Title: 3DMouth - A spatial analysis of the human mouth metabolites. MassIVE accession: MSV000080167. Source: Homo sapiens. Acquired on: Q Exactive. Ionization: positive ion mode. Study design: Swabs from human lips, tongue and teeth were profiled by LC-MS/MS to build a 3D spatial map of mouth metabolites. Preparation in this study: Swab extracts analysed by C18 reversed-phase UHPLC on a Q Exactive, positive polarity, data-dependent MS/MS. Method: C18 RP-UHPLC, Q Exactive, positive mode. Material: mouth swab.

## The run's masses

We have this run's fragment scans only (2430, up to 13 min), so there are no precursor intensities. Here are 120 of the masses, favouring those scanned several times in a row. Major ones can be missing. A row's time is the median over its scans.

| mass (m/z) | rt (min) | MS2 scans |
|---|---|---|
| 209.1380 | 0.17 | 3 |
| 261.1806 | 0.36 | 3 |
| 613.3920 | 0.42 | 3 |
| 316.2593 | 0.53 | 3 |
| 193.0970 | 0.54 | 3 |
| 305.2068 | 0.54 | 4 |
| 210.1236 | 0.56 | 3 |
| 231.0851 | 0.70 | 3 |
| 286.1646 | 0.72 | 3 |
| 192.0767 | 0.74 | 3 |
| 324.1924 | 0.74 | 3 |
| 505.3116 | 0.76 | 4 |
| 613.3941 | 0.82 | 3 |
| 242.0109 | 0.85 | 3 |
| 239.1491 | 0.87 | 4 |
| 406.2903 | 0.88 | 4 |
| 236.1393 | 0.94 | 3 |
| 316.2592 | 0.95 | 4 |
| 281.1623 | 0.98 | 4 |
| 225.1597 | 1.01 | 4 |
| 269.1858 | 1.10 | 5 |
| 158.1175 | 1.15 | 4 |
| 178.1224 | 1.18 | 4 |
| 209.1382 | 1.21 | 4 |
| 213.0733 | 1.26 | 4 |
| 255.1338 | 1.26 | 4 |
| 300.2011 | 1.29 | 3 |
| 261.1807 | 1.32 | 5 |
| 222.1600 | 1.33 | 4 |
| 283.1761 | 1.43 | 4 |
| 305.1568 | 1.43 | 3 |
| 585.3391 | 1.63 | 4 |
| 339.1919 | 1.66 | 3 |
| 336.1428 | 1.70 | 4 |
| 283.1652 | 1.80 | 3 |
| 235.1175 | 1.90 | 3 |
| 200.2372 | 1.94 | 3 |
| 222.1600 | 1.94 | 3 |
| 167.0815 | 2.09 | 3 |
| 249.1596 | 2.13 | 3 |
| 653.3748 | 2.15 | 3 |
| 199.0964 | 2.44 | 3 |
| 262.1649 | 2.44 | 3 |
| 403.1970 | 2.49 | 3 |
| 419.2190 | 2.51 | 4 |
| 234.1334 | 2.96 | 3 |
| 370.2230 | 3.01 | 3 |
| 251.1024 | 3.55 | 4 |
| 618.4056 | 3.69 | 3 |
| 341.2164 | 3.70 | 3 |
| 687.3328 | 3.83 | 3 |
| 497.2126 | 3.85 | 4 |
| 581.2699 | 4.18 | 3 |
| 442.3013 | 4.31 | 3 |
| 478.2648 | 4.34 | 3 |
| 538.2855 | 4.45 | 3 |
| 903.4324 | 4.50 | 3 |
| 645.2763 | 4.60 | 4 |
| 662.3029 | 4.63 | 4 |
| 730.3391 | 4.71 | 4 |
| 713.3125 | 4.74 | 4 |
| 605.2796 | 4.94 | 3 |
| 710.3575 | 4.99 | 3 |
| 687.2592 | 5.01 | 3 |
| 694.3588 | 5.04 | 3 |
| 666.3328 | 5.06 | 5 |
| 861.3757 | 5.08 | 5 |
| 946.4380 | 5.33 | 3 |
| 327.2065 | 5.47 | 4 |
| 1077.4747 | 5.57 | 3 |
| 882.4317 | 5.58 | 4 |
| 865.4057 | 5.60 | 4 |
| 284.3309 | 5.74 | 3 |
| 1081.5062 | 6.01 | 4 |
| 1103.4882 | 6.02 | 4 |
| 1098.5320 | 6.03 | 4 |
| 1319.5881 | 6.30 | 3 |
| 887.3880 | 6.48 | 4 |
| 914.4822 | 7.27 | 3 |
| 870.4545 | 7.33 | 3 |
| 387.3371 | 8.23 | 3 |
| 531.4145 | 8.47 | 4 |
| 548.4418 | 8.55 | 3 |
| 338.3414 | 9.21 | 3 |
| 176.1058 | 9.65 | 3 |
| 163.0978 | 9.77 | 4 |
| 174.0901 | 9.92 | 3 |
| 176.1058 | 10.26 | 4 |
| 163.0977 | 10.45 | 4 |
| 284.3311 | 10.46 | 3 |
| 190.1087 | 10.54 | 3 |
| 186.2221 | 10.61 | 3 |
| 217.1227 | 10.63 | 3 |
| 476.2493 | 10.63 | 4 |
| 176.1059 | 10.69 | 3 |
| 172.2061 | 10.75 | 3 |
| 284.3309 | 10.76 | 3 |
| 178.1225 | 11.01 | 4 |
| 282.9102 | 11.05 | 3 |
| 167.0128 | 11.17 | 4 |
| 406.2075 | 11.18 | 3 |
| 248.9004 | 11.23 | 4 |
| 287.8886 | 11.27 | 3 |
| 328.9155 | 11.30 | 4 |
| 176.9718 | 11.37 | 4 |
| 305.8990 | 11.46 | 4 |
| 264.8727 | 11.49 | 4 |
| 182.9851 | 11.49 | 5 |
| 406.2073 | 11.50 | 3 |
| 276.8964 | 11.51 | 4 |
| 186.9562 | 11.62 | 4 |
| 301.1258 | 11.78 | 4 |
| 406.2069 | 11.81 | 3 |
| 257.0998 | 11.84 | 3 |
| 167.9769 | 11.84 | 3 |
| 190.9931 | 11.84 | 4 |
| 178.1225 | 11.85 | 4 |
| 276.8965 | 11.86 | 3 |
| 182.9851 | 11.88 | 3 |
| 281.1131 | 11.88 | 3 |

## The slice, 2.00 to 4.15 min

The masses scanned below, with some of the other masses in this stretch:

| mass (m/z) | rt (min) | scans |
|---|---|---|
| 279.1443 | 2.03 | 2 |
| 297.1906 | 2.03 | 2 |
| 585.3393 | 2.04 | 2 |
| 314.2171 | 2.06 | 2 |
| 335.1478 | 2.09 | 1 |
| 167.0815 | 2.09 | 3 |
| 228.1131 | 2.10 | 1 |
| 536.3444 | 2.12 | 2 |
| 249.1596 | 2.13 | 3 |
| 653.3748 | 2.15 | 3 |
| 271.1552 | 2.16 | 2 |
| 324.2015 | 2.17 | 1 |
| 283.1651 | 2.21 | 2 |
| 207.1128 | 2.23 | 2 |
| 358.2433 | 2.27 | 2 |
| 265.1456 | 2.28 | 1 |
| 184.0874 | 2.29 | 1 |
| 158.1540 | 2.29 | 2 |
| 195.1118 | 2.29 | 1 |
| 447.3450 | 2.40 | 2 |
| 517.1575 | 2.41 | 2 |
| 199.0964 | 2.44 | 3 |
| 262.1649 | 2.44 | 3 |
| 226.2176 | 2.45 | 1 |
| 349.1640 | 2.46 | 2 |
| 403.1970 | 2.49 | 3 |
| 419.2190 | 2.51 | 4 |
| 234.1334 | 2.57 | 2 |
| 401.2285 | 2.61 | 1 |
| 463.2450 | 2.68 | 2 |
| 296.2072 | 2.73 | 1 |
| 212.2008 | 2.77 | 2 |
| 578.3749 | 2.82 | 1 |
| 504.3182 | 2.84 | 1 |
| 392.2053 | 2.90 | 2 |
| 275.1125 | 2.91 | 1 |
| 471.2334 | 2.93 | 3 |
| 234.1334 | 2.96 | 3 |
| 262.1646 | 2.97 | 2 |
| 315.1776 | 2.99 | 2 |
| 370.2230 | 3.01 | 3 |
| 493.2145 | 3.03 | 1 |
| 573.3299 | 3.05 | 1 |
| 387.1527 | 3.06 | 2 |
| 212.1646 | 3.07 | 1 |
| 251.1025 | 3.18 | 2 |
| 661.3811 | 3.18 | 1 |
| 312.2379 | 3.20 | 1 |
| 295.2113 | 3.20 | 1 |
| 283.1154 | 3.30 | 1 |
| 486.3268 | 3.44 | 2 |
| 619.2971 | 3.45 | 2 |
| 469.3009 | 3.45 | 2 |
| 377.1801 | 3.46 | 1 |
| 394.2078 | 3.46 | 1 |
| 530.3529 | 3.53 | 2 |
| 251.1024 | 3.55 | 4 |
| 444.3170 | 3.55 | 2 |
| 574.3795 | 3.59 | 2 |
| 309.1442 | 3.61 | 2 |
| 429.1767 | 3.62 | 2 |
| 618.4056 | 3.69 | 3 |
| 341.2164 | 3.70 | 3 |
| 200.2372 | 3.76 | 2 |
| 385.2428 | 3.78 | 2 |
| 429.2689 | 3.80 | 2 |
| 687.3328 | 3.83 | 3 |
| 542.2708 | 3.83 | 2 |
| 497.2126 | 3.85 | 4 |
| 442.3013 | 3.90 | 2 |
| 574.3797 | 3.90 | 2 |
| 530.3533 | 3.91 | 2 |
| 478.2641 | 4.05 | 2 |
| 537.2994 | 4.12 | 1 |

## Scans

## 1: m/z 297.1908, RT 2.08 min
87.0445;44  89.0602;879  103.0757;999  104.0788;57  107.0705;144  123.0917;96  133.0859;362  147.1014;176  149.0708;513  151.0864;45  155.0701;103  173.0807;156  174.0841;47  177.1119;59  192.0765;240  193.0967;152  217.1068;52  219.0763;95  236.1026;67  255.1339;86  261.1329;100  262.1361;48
[M+H]+ of C13H28O7; a weak lead is hexaethylene glycol monomethyl ether, COCCOCCOCCOCCOCCOCCO or something close to it. Confidence 0.51. Class: Organooxygen compounds.
Ranked candidates for C13H28O7 [M+H]+:
- 0.43 hexaethylene glycol monomethyl ether, COCCOCCOCCOCCOCCOCCO
- 0.57 something else
Peak assignments:
- 217.1068: C10H17O5+
- 177.1119: C8H17O4+
- 147.1014: C7H15O3+
- 133.0859: C6H13O3+
- 107.0705: C4H11O3+
- 103.0757: C5H11O2+
- 89.0602: C4H9O2+
- 87.0445: C4H7O2+

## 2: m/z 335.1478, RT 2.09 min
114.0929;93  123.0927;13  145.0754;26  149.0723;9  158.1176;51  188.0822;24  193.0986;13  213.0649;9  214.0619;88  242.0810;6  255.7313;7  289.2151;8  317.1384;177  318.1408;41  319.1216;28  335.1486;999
Comes out with scan 1, and the two masses fit one molecule, C13H28O7, as [M+H]+ there and [M+K]+ here. So this ion is probably C13H28KO7+.
Peak assignments:
- 335.1486: precursor
- 317.1384: C13H26KO6+ (H2O lost)
- 193.0986: C10H18KO+
- 149.0723: C8H14K+

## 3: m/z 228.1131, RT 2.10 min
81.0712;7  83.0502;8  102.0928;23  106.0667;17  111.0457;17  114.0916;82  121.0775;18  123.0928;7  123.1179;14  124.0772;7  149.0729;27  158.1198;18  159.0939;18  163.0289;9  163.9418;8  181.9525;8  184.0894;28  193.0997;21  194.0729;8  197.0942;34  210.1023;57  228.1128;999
Ion formula probably C13H14N3O+.

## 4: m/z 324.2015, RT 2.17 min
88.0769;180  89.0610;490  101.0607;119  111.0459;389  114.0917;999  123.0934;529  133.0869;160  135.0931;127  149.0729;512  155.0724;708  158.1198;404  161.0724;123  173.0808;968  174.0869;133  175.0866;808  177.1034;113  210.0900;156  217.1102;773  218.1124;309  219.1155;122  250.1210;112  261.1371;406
Ion formula C14H30NO7+; adduct and structure open. Confidence 0.97.
Peak assignments:
- 261.1371: C12H21O6+
- 173.0808: C8H13O4+
- 158.1198: C8H16NO2+
- 133.0869: C6H13O3+
- 111.0459: C6H7O2+
- 101.0607: C5H9O2+
- 89.0610: C4H9O2+

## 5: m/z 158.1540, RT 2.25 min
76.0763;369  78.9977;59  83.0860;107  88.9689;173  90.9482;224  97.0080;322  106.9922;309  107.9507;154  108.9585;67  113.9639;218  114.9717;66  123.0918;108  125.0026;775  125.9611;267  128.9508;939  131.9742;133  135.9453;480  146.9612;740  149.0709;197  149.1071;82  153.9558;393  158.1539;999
Likely formula C9H19NO ([M+H]+, ion C9H20NO+). Some main peaks are unassigned, so the spectrum may be mixed.

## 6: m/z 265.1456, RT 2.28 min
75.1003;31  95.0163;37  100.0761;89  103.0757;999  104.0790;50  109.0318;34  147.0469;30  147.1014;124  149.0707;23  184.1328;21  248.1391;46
Ion formula probably C15H21O4+. A better scan would help confirm this. Confidence 0.87.
Peak assignments:
- 147.1014: C7H15O3+
- 103.0757: C5H11O2+

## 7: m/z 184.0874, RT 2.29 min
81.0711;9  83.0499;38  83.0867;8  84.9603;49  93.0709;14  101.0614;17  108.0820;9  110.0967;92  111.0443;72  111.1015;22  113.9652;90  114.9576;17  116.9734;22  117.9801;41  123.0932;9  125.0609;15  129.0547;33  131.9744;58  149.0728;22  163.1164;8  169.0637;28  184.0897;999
Likely inorganic or metal-containing ion. A better scan would help confirm this. Confidence 0.78.

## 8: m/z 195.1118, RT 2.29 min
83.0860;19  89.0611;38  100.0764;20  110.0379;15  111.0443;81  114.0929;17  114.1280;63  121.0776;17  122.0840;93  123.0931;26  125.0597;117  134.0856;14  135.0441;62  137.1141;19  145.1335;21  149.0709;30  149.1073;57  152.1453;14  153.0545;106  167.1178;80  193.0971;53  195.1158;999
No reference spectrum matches. Formula: undetermined. Losses from the precursor: CO to 167.1178, CH2O2 to 149.1073, C2H6O to 149.0709. Fragments with one fitting formula: 123.0931 C7H11N2+, 114.1280 C7H16N+, 89.0611 C4H9O2+, 83.0860 C6H11+. Commonly read as 89.0611 (polyethylene glycol unit), though other structures fit.

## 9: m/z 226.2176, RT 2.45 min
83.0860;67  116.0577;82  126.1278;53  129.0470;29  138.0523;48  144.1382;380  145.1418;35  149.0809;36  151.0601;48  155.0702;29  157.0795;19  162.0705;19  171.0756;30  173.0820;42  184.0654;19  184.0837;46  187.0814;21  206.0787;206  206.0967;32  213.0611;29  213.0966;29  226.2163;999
Likely formula C14H27NO ([M+H]+, ion C14H28NO+). Confidence 0.90.
Ranked candidates for C14H27NO [M+H]+:
- 0.27 2-(dicyclohexylamino)ethanol, OCCN(C1CCCCC1)C1CCCCC1
- 0.05 N-cyclohexyloctanamide, CCCCCCCC(=O)NC1CCCCC1
- 0.68 something else
Peak assignments:
- 226.2163: precursor
- 144.1382: C8H18NO+ (C6H10 lost)
- 126.1278: C8H16N+
- 83.0860: C6H11+

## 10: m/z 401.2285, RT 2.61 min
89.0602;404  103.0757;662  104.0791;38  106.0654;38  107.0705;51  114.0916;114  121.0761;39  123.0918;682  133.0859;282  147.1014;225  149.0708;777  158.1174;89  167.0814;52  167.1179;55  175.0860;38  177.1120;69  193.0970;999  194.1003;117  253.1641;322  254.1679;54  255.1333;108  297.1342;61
Likely formula C19H32N2O7 ([M+H]+, ion C19H33N2O7+). Confidence 0.91.
Peak assignments:
- 297.1342: C15H21O6+
- 255.1333: C12H19N2O4+
- 253.1641: C11H25O6+
- 193.0970: C10H13N2O2+
- 177.1120: C8H17O4+
- 167.1179: C9H15N2O+
- 167.0814: C8H11N2O2+
- 158.1174: C8H16NO2+
- 149.0708: C8H9N2O+
- 147.1014: C7H15O3+
- 133.0859: C6H13O3+
- 123.0918: C7H11N2+
- 114.0916: C6H12NO+
- 107.0705: C4H11O3+
- 103.0757: C5H11O2+
- 89.0602: C4H9O2+

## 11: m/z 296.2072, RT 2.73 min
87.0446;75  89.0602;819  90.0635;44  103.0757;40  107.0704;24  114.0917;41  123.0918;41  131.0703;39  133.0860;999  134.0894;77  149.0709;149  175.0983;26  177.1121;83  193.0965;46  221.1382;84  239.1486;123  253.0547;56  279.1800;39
Likely formula C13H26O6 ([M+NH4]+, ion C13H30NO6+). Confidence 0.96.
Peak assignments:
- 239.1486: C10H23O6+ (C3H7N lost)
- 221.1382: C10H21O5+ (C3H9NO lost)
- 177.1121: C8H17O4+
- 133.0860: C6H13O3+
- 89.0602: C4H9O2+
- 87.0446: C4H7O2+

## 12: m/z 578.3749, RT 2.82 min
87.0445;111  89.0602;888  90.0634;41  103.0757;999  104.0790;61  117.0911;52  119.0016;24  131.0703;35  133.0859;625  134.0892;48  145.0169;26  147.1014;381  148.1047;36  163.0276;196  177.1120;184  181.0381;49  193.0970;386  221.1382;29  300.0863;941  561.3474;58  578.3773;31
Ion formula C25H56NO13+; adduct and structure open. Confidence 1.00. Class: Organooxygen compounds.
Peak assignments:
- 578.3773: precursor
- 561.3474: C25H53O13+ (NH3 lost)
- 177.1120: C8H17O4+
- 147.1014: C7H15O3+
- 133.0859: C6H13O3+
- 117.0911: C6H13O2+
- 103.0757: C5H11O2+
- 89.0602: C4H9O2+
- 87.0445: C4H7O2+

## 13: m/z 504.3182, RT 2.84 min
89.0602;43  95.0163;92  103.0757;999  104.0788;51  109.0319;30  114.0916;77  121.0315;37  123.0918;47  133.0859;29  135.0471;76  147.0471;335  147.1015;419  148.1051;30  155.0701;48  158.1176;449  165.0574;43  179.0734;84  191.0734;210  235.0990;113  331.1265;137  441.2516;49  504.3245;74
Ion formula probably C25H46NO9+. The call may need more than this one scan. Confidence 0.54.
Peak assignments:
- 441.2516: C23H37O8+
- 235.0990: C13H15O4+
- 158.1176: C8H16NO2+
- 147.1015: C7H15O3+
- 103.0757: C5H11O2+
- 89.0602: C4H9O2+

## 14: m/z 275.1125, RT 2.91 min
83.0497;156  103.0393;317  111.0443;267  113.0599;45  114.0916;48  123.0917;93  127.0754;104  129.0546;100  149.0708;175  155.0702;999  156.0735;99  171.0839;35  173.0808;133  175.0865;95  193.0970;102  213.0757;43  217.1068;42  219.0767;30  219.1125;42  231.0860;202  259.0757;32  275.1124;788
Ion formula probably C12H19O7+. Confidence 0.51.
Peak assignments:
- 275.1124: precursor
- 231.0860: C10H15O6+ (C2H4O lost)
- 217.1068: C10H17O5+ (C2H2O2 lost)
- 213.0757: C10H13O5+ (C2H6O2 lost)
- 173.0808: C8H13O4+
- 129.0546: C6H9O3+
- 127.0754: C7H11O2+
- 113.0599: C6H9O2+
- 111.0443: C6H7O2+
- 103.0393: C4H7O3+
- 83.0497: C5H7O+

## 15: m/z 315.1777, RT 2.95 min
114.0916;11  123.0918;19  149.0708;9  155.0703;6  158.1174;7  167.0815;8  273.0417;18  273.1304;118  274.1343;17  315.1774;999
Likely formula C14H28O6 ([M+Na]+, ion C14H28NaO6+). Confidence 0.92. Class: Organooxygen compounds. This ion alone may not settle the call.
Peak assignments:
- 315.1774: precursor
- 273.1304: C11H22NaO6+ (C3H6 lost)

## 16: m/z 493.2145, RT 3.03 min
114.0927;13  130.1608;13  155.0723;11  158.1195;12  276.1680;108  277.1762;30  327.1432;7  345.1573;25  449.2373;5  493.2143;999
Likely formula C22H34N2O9 ([M+Na]+, ion C22H34N2NaO9+). This ion alone may not settle the call. Confidence 0.90.
Peak assignments:
- 493.2143: precursor
- 158.1195: C8H16NO2+
- 130.1608: C8H20N+
- 114.0927: C6H12NO+

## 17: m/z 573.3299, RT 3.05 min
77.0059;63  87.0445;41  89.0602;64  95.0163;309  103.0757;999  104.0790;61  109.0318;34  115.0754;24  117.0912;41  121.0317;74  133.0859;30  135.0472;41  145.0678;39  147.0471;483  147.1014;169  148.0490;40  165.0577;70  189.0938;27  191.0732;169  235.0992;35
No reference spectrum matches. Ranked ion formulas (unconfirmed): C26H53O11S+, score 0.17. Fragments with one fitting formula: 89.0602 C4H9O2+.

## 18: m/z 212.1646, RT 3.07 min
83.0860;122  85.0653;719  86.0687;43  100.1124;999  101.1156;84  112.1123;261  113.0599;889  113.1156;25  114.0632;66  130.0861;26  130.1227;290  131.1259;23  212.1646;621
Ion formula C12H22NO2+; adduct and structure open. Confidence 0.99.
Ranked candidates for C12H21NO2 [M+H]+:
- 0.17 CC(=O)CCCC(=O)NC1CCCCC1 (in silico)
- 0.83 something else
Peak assignments:
- 212.1646: precursor
- 130.1227: C7H16NO+ (C5H6O lost)
- 113.0599: C6H9O2+ (C6H13N lost)
- 112.1123: C7H14N+
- 100.1124: C6H14N+
- 85.0653: C5H9O+
- 83.0860: C6H11+

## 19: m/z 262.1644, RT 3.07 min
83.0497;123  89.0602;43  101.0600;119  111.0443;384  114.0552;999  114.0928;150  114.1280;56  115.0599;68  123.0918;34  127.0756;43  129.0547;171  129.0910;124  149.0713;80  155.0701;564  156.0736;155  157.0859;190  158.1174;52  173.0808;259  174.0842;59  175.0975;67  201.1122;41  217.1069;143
Likely formula C12H23NO5 ([M+H]+, ion C12H24NO5+). A better scan would help confirm this. Confidence 0.74.
Peak assignments:
- 217.1069: C10H17O5+ (C2H7N lost)
- 201.1122: C10H17O4+ (C2H7NO lost)
- 175.0975: C8H15O4+ (C4H9NO lost)
- 173.0808: C8H13O4+ (C4H11NO lost)
- 158.1174: C8H16NO2+
- 157.0859: C8H13O3+
- 129.0910: C7H13O2+
- 129.0547: C6H9O3+
- 127.0756: C7H11O2+
- 114.1280: C7H16N+
- 114.0928: C6H12NO+
- 114.0552: C5H8NO2+
- 111.0443: C6H7O2+
- 101.0600: C5H9O2+
- 89.0602: C4H9O2+
- 83.0497: C5H7O+

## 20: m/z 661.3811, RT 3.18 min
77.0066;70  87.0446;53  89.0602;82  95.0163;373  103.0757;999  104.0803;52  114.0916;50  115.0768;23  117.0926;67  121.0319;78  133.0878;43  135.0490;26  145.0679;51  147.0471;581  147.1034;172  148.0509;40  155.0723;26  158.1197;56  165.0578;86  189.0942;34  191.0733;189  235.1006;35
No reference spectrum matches. Formula: undetermined. Fragments with one fitting formula: 158.1197 C8H16NO2+, 89.0602 C4H9O2+, 87.0446 C4H7O2+.

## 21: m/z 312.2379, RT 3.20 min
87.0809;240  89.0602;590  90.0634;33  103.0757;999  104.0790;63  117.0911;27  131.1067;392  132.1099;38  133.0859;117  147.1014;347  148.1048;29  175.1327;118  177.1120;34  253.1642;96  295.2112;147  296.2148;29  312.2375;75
Likely formula C14H30O6 ([M+NH4]+, ion C14H34NO6+). Confidence 0.99.
Ranked candidates for C14H30O6 [M+NH4]+:
- 0.26 CCCOCCOCCOCCOCCOCCOC
- 0.06 COCCOCCOCCOCCOCCOC(C)C
- 0.68 something else
Peak assignments:
- 312.2375: precursor
- 295.2112: C14H31O6+ (NH3 lost)
- 253.1642: C11H25O6+ (C3H9N lost)
- 147.1014: C7H15O3+
- 133.0859: C6H13O3+
- 131.1067: C7H15O2+
- 103.0757: C5H11O2+
- 89.0602: C4H9O2+
- 87.0809: C5H11O+

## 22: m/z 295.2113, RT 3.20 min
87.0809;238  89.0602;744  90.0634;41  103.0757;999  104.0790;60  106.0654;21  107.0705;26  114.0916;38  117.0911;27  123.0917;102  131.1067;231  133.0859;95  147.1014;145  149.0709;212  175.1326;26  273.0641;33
Elutes with scan 21, and the two masses fit one molecule, C14H30O6, as [M+NH4]+ there and [M+H]+ here. That would make the ion C14H31O6+.
Ranked candidates for C14H30O6 [M+H]+:
- 0.21 CCCOCCOCCOCCOCCOCCOC
- 0.06 COCCOCCOCCOCCOCCOC(C)C
- 0.73 something else
Peak assignments:
- 147.1014: C7H15O3+
- 133.0859: C6H13O3+
- 131.1067: C7H15O2+
- 103.0757: C5H11O2+
- 89.0602: C4H9O2+
- 87.0809: C5H11O+

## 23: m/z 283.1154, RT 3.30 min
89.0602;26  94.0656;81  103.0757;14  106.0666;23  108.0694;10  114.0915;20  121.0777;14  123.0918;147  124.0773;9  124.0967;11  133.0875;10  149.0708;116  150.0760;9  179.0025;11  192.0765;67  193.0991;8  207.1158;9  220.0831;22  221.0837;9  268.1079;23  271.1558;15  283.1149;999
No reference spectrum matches. Formula: undetermined. Fragments with one fitting formula: 89.0602 C4H9O2+. Commonly read as 89.0602 (polyethylene glycol unit), though other structures fit.

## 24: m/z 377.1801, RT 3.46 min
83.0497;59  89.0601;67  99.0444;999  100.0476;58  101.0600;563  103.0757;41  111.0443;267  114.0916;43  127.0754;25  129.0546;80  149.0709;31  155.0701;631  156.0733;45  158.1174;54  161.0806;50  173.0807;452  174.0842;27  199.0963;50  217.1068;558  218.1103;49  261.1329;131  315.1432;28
Ion formula C17H29O9+; adduct and structure open. This ion alone may not settle the call. Confidence 0.94.
Peak assignments:
- 261.1329: C12H21O6+
- 217.1068: C10H17O5+
- 199.0963: C10H15O4+
- 173.0807: C8H13O4+
- 161.0806: C7H13O4+
- 129.0546: C6H9O3+
- 111.0443: C6H7O2+
- 103.0757: C5H11O2+
- 101.0600: C5H9O2+
- 99.0444: C5H7O2+
- 89.0601: C4H9O2+
- 83.0497: C5H7O+

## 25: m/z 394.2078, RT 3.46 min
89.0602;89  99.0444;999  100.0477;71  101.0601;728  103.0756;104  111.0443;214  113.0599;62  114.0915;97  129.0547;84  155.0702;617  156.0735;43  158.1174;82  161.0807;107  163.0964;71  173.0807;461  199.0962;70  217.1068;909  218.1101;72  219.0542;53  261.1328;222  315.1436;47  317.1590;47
Likely formula C17H28O9 ([M+NH4]+, ion C17H32NO9+). Confidence 0.90.
Peak assignments:
- 317.1590: C15H25O7+ (C2H7NO2 lost)
- 315.1436: C15H23O7+
- 261.1328: C12H21O6+
- 217.1068: C10H17O5+
- 199.0962: C10H15O4+
- 173.0807: C8H13O4+
- 163.0964: C7H15O4+
- 161.0807: C7H13O4+
- 158.1174: C8H16NO2+
- 129.0547: C6H9O3+
- 113.0599: C6H9O2+
- 111.0443: C6H7O2+
- 103.0756: C5H11O2+
- 101.0601: C5H9O2+
- 99.0444: C5H7O2+
- 89.0602: C4H9O2+

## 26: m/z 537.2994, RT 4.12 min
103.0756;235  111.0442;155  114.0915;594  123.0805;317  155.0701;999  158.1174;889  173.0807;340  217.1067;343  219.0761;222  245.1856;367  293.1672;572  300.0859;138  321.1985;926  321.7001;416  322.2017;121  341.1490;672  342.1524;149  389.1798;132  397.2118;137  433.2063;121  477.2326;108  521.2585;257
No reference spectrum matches. Formula: undetermined.

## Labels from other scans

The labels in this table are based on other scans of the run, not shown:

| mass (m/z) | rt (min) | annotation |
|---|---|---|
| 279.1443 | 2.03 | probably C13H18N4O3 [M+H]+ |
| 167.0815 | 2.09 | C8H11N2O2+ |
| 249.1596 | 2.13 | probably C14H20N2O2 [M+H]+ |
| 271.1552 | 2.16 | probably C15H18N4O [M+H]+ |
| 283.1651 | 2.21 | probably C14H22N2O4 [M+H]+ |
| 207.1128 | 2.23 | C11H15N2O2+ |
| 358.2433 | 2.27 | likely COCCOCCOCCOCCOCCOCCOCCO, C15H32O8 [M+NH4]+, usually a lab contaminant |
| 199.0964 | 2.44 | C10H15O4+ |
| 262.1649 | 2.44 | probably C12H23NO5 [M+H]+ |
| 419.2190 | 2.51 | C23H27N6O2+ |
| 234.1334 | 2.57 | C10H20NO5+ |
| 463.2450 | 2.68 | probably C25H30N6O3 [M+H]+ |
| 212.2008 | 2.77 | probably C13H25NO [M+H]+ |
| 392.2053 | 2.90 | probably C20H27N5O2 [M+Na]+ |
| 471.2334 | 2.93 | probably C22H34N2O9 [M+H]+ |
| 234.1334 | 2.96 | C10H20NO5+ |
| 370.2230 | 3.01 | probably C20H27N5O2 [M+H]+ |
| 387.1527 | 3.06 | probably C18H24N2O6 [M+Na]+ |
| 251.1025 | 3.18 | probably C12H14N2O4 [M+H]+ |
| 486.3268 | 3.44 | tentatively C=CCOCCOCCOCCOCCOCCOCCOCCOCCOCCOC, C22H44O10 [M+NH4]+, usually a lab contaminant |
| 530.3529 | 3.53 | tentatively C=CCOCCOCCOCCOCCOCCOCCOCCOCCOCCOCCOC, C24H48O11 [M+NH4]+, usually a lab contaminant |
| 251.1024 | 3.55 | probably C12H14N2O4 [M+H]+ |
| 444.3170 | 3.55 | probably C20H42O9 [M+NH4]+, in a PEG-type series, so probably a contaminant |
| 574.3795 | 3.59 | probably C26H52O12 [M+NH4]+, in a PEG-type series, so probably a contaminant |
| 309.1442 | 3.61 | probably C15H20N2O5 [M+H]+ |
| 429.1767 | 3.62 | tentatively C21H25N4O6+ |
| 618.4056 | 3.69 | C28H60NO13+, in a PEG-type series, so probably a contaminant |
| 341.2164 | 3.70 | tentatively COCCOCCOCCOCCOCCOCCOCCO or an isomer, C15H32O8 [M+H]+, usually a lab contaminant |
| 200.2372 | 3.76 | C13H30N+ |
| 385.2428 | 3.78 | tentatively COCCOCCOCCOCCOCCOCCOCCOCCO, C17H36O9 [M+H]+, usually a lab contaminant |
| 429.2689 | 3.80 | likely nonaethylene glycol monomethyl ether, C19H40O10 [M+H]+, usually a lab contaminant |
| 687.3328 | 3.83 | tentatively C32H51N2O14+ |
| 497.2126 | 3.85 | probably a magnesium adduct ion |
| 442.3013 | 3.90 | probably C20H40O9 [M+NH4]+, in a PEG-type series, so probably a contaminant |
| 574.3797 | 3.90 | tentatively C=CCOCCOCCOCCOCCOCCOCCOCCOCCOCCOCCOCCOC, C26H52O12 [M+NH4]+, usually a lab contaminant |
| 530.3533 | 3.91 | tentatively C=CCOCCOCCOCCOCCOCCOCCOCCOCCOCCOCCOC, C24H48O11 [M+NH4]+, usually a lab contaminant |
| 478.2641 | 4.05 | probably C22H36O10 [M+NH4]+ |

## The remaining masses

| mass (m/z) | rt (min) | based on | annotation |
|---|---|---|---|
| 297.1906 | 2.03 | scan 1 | tentatively hexaethylene glycol monomethyl ether or an isomer, C13H28O7 [M+H]+, usually a lab contaminant |
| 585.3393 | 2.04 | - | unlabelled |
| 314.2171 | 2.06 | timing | probably [M+NH4]+ of the molecule that gives 297.1906 (tentatively hexaethylene glycol monomethyl ether or an isomer), usually a lab contaminant |
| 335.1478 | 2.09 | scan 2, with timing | probably [M+K]+ of the molecule that gives 297.1906 (tentatively hexaethylene glycol monomethyl ether or an isomer), usually a lab contaminant |
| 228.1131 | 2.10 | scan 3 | tentatively C13H14N3O+ |
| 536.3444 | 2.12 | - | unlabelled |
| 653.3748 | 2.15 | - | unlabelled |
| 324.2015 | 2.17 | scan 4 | C14H30NO7+ |
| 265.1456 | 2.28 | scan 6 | tentatively C15H21O4+ |
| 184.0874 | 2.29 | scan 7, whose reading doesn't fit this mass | unlabelled |
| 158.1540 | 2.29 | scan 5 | probably C9H19NO [M+H]+ (the spectrum may be mixed) |
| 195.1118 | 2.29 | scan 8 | unlabelled |
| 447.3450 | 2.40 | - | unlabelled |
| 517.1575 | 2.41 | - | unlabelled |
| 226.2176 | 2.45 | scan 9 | probably C14H27NO [M+H]+ |
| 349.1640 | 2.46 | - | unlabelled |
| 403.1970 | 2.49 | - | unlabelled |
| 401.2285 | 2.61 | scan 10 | probably C19H32N2O7 [M+H]+ |
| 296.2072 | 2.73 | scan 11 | probably C13H26O6 [M+NH4]+, in a PEG-type series, so probably a contaminant |
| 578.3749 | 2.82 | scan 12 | C25H56NO13+, in a PEG-type series, so probably a contaminant |
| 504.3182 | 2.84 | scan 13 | tentatively C25H46NO9+, in a PEG-type series, so probably a contaminant |
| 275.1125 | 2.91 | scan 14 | tentatively C12H19O7+ |
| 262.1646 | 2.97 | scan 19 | probably C12H23NO5 [M+H]+ |
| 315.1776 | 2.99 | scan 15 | probably C14H28O6 [M+Na]+ |
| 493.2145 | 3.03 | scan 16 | probably C22H34N2O9 [M+Na]+ |
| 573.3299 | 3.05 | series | probably an ethoxylated polymer, in a series 44.026 Da apart in neutral mass |
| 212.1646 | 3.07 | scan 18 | C12H22NO2+ |
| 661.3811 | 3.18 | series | probably an ethoxylated polymer, in a series 44.026 Da apart in neutral mass |
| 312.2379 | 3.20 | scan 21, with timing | probably [M+NH4]+ of the molecule that gives 295.2113 (C14H30O6) |
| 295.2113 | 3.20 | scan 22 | probably C14H30O6 [M+H]+ |
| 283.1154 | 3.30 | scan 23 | unlabelled |
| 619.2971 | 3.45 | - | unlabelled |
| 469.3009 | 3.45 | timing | probably [M+H]+ of the molecule that gives 486.3268 (tentatively C=CCOCCOCCOCCOCCOCCOCCOCCOCCOCCOC), usually a lab contaminant |
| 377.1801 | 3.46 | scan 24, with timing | probably [M+H]+ of the molecule that gives 394.2078 (C17H28O9) |
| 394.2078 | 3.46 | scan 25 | probably C17H28O9 [M+NH4]+ |
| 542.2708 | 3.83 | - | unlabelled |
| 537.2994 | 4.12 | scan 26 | unlabelled |

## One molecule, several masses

- At 2.03 min, 3 masses probably come from one molecule, tentatively hexaethylene glycol monomethyl ether or an isomer (C13H28O7), usually a lab contaminant: 297.1906 [M+H]+, 314.2171 [M+NH4]+ and 335.1478 [M+K]+.
- At 3.20 min, 2 masses probably come from one molecule, C14H30O6: 295.2113 [M+H]+ and 312.2379 [M+NH4]+.
- At 3.44 min, 2 masses probably come from one molecule, tentatively C=CCOCCOCCOCCOCCOCCOCCOCCOCCOCCOC (C22H44O10), usually a lab contaminant: 486.3268 [M+NH4]+ and 469.3009 [M+H]+.
- At 3.46 min, 2 masses probably come from one molecule, C17H28O9: 394.2078 [M+NH4]+ and 377.1801 [M+H]+.